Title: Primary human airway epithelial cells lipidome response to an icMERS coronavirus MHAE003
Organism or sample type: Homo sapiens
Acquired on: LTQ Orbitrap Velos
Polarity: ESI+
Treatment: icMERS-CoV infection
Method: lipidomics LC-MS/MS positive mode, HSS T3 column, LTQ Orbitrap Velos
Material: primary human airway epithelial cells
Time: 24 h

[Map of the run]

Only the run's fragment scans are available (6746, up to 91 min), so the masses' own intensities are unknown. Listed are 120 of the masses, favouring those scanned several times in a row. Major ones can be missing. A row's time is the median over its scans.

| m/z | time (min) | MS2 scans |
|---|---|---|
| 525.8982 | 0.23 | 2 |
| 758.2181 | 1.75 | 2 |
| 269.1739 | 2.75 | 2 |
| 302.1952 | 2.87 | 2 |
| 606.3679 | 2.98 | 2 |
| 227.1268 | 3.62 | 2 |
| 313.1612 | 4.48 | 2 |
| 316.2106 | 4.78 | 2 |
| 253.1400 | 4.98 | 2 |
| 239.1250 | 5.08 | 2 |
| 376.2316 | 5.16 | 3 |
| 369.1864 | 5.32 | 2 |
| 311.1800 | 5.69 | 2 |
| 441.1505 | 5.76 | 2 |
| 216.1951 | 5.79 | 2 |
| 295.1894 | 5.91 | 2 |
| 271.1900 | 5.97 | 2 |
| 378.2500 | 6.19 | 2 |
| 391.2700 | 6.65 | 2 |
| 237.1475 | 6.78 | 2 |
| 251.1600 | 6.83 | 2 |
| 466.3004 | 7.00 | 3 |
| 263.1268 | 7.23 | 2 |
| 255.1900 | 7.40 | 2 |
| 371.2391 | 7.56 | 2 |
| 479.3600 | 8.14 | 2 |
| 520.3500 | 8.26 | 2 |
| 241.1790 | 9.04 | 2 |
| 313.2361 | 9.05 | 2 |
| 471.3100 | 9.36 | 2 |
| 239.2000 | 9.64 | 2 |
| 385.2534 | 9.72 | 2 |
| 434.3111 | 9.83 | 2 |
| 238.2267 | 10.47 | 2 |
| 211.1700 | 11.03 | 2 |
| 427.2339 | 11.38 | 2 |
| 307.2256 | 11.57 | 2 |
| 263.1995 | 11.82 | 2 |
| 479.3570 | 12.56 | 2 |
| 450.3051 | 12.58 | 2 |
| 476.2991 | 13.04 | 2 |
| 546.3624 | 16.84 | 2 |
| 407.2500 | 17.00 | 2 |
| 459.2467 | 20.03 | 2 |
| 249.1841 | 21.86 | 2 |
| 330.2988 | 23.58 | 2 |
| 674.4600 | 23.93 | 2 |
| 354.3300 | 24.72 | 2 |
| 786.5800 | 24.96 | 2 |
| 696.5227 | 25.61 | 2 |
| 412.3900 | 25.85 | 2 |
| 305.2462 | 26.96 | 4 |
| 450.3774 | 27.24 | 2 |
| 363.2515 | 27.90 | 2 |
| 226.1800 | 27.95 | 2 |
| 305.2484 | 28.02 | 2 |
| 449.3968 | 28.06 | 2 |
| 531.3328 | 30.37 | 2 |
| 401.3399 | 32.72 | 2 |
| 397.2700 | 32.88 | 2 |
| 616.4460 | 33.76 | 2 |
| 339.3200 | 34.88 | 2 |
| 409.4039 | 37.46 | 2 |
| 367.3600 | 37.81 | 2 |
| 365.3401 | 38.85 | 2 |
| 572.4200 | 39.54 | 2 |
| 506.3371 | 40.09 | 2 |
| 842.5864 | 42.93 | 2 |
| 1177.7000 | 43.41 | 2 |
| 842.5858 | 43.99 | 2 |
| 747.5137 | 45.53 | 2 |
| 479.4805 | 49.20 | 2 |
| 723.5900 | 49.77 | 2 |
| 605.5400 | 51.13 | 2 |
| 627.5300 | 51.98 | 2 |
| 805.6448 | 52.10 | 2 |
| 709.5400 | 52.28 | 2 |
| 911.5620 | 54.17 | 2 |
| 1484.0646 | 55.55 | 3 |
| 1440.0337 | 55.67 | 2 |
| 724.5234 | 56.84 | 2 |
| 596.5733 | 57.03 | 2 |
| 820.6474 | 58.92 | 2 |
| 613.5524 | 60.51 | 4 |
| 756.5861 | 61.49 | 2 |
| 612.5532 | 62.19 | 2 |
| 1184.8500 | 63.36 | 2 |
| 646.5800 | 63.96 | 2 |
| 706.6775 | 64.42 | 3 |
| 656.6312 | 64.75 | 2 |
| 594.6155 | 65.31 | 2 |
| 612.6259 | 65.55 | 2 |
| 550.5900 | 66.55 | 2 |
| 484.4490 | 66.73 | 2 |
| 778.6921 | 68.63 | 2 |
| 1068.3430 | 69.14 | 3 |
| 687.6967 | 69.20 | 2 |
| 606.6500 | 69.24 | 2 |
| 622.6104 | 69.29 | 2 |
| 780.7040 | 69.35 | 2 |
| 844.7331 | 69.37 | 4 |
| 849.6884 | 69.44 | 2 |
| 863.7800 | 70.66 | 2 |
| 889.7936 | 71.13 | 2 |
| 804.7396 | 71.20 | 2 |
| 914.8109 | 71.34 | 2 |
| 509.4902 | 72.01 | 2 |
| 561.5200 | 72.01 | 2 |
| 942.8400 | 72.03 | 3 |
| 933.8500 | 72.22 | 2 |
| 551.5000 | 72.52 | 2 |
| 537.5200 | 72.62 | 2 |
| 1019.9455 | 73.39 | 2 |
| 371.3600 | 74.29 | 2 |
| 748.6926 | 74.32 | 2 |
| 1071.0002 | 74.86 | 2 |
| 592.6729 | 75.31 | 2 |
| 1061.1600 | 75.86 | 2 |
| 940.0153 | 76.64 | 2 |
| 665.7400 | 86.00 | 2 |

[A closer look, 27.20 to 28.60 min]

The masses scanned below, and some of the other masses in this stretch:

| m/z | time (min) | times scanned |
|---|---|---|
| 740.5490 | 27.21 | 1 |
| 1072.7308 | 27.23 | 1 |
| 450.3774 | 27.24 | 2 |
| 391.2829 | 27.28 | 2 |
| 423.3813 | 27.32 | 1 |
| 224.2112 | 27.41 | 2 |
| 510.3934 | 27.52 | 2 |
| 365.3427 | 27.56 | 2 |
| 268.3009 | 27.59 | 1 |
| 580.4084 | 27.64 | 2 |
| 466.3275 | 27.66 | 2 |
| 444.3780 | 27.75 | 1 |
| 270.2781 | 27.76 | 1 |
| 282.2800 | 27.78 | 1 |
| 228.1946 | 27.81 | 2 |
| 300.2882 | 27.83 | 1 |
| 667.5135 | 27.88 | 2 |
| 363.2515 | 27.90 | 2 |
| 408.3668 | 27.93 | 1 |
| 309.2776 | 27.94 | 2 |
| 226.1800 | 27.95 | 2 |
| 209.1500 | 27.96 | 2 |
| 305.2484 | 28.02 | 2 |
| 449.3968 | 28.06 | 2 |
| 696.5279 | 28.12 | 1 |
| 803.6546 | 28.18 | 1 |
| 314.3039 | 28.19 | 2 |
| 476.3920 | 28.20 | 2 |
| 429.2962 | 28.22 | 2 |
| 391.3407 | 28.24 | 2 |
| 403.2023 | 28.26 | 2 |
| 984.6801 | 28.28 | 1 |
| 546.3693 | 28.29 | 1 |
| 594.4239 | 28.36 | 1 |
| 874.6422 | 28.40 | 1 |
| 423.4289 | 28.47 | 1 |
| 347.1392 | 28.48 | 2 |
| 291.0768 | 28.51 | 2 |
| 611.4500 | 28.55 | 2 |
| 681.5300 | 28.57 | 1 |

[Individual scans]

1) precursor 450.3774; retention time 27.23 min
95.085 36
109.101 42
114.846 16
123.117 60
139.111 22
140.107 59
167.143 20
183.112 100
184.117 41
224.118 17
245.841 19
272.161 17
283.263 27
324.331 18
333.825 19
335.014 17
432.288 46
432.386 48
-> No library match. No formula scored well. Low-mass fragments fit 167.143 C11H19O+, 123.117 C9H15+, 109.101 C8H13+, 95.085 C7H11+.

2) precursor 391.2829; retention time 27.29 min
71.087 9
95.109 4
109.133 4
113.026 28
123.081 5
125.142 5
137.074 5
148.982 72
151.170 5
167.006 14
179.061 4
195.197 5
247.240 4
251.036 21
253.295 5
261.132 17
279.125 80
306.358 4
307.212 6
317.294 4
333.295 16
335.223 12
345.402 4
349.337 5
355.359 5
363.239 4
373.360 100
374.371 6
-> Composition C24H39O4+; not identified further. This scan alone may not settle the call. Some main peaks are unassigned, so the spectrum may be mixed.

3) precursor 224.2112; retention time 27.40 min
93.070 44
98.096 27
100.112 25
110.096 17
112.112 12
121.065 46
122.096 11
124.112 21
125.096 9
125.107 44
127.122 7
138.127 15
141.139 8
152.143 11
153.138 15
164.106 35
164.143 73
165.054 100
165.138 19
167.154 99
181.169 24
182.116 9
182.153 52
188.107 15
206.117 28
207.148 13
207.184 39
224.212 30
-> Tentative composition C13H26N3+. The call may need more than this one scan. (p = 0.79).
Fragment ions: m/z 93.070 C7H9+; m/z 98.096 C6H12N+; m/z 100.112 C6H14N+; m/z 110.096 C7H12N+; m/z 112.112 C7H14N+; m/z 122.096 C8H12N+; m/z 124.112 C8H14N+; m/z 125.107 C7H13N2+ (C6H13N lost); m/z 127.122 C7H15N2+ (C6H11N lost); m/z 138.127 C9H16N+ (C4H10N2 lost); m/z 141.139 C8H17N2+ (C5H9N lost); m/z 152.143 C10H18N+ (C3H8N2 lost); m/z 153.138 C9H17N2+ (C4H9N lost); m/z 164.143 C11H18N+ (C2H8N2 lost); m/z 165.138 C10H17N2+ (C3H9N lost); m/z 167.154 C10H19N2+ (C3H7N lost); m/z 181.169 C11H21N2+ (C2H5N lost); m/z 207.184 C13H23N2+ (NH3 lost); m/z 224.212 C13H26N3+ precursor

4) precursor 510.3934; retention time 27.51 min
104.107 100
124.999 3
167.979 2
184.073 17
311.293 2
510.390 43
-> Probably LPC O-18:0, C26H56NO6P, as [M+H]+. (p = 0.75).
Fragment ions: m/z 104.107 C5H14NO+; m/z 184.073 C5H15NO4P+; m/z 510.390 C26H57NO6P+ precursor

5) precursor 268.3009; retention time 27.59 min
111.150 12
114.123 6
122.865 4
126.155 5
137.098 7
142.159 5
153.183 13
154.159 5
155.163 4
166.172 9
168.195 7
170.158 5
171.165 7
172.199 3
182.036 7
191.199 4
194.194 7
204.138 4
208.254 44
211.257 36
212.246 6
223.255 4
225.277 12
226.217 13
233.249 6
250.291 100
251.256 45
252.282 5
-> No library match. No formula scored well. Mass differences fit H2O to 250.291. Low-mass fragments fit 154.159 C10H20N+, 142.159 C9H20N+.

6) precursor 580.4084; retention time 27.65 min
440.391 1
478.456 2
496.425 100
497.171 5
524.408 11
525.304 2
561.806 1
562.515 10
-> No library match. Tentative formulas, best first: C35H54N3O4+ 0.09.

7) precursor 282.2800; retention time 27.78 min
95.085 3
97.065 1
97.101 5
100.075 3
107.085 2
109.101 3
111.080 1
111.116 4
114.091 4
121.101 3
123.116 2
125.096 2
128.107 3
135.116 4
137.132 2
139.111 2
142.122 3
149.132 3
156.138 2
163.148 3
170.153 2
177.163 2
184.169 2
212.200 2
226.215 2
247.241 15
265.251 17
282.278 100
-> A weak lead: FA 18:1 amide, C18H35NO, [M+H]+. (p = 0.61).
Fragment ions: m/z 95.085 C7H11+; m/z 97.065 C6H9O+; m/z 97.101 C7H13+; m/z 100.075 C5H10NO+; m/z 107.085 C8H11+; m/z 109.101 C8H13+; m/z 111.080 C7H11O+; m/z 111.116 C8H15+; m/z 114.091 C6H12NO+; m/z 121.101 C9H13+; m/z 123.116 C9H15+; m/z 125.096 C8H13O+; m/z 128.107 C7H14NO+; m/z 135.116 C10H15+; m/z 137.132 C10H17+; m/z 139.111 C9H15O+; m/z 142.122 C8H16NO+; m/z 149.132 C11H17+; m/z 156.138 C9H18NO+; m/z 170.153 C10H20NO+; m/z 184.169 C11H22NO+ (C7H14 lost); m/z 212.200 C13H26NO+ (C5H10 lost); m/z 226.215 C14H28NO+ (C4H8 lost); m/z 247.241 C18H31+ (H2O + NH3 lost); m/z 265.251 C18H33O+ (NH3 lost); m/z 282.278 C18H36NO+ precursor

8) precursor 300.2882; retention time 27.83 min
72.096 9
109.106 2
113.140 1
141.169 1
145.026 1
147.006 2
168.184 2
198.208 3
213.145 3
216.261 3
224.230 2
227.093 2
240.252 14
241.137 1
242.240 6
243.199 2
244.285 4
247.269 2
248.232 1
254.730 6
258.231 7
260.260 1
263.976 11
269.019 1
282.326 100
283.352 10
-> Composition C18H38NO2+; not identified further. Some main peaks are unassigned, so the spectrum may be mixed.

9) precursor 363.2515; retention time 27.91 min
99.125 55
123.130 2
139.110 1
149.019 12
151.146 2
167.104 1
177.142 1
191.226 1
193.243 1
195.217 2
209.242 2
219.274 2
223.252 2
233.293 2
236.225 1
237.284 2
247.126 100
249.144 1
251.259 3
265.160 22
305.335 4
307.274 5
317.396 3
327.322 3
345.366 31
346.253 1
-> Composition C22H35O4+; not identified further. This scan alone may not settle the call. Some main peaks are unassigned, so the spectrum may be mixed.

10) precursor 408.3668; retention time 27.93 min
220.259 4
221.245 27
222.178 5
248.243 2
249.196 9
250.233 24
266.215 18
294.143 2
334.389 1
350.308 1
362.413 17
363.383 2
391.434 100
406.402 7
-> Tentative composition C22H50NO5+. Another ion of the same compound would help confirm this. Some main peaks are unassigned, so the spectrum may be mixed.

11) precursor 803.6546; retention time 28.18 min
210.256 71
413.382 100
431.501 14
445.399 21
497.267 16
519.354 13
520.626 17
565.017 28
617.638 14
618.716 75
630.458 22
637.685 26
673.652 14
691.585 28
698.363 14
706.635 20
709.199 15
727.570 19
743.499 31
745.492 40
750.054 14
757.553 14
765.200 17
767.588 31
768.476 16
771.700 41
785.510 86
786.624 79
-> Composition C44H92NaO10+; not identified further. Another ion of the same compound would help confirm this.

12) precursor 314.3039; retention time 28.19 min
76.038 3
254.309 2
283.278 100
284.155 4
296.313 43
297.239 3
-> Composition C19H40NO2+; not identified further. Some main peaks are unassigned, so the spectrum may be mixed.

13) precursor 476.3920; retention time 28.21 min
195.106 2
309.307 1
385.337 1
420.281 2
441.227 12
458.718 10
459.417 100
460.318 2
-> Tentative composition C26H54NO6+. This scan alone may not settle the call. Some main peaks are unassigned, so the spectrum may be mixed.

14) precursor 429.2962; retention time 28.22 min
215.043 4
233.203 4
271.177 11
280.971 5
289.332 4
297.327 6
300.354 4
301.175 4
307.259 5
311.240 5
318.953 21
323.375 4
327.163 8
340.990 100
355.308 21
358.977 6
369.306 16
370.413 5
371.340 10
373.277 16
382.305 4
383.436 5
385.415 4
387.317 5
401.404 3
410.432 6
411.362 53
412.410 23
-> Composition C22H46KO5+; not identified further. Another ion of the same compound would help confirm this. Some main peaks are unassigned, so the spectrum may be mixed.

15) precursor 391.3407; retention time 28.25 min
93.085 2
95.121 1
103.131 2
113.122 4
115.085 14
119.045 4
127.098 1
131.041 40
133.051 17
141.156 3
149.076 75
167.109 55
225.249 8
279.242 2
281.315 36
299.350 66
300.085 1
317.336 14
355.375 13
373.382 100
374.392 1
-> Composition C22H47O5+; not identified further. This scan alone may not settle the call. Some main peaks are unassigned, so the spectrum may be mixed.

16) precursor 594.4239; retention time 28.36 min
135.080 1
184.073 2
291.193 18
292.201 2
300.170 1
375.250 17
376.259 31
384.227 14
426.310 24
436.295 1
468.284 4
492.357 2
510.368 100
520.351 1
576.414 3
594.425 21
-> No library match. Tentative formulas, best first: C36H56N3O4+ 0.35.

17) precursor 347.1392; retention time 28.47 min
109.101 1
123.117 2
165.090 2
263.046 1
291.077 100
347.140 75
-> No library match. Tentative formulas, best first: C19H24O4P+ 0.74; C20H24ClO3+ 0.21. The first would be C19H23O4P as [M+H]+. Mass differences fit C4H8 to 291.077.

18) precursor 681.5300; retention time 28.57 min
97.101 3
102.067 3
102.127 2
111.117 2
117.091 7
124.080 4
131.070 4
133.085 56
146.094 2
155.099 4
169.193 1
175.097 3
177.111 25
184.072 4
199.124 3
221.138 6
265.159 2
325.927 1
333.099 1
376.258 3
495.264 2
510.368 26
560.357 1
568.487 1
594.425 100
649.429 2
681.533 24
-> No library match. Tentative formulas, best first: C39H74N2O5P+ 0.09. Low-mass fragments fit 117.091 C6H13O2+.

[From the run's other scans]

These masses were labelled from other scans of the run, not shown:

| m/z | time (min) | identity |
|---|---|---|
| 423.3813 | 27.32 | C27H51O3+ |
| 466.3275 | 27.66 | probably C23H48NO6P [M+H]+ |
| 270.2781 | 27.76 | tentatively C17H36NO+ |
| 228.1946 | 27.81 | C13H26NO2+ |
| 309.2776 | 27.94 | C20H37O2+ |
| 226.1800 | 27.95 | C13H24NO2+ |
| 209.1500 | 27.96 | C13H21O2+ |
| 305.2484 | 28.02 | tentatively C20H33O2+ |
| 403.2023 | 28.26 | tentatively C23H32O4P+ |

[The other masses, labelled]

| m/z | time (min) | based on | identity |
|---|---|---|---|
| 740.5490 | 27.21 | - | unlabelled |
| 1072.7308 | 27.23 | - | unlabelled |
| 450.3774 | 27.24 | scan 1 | unlabelled |
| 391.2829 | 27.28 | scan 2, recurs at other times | probably C24H39O4+ (the spectrum may be mixed) (perhaps background, or a peak's tail) |
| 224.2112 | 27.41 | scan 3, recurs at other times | tentatively C13H26N3+ (perhaps background, or a peak's tail) |
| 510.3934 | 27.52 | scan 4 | likely LPC O-18:0, C26H56NO6P [M+H]+ |
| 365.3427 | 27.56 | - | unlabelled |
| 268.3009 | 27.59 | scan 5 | unlabelled |
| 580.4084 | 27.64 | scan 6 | unlabelled |
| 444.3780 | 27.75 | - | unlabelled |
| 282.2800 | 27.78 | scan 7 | tentatively FA 18:1 amide, C18H35NO [M+H]+, usually a lab contaminant |
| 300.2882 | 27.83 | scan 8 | probably C18H38NO2+ (the spectrum may be mixed) |
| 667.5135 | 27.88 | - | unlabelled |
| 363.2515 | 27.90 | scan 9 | probably C22H35O4+ (the spectrum may be mixed) |
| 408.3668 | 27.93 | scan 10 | tentatively C22H50NO5+ (the spectrum may be mixed) |
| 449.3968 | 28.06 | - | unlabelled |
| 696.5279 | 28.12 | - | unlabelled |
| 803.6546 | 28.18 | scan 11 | probably C44H92NaO10+ |
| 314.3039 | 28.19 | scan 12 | probably C19H40NO2+ (the spectrum may be mixed) |
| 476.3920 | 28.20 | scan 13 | tentatively C26H54NO6+ (the spectrum may be mixed) |
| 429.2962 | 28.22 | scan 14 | probably C22H46KO5+ (the spectrum may be mixed) |
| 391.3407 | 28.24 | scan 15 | probably C22H47O5+ (the spectrum may be mixed) |
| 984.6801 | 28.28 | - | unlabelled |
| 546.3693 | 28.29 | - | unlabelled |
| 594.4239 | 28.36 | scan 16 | unlabelled |
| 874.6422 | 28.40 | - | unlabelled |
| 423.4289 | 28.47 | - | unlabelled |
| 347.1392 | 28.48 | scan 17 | unlabelled |
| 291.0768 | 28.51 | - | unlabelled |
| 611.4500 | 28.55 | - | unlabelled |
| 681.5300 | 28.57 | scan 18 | unlabelled |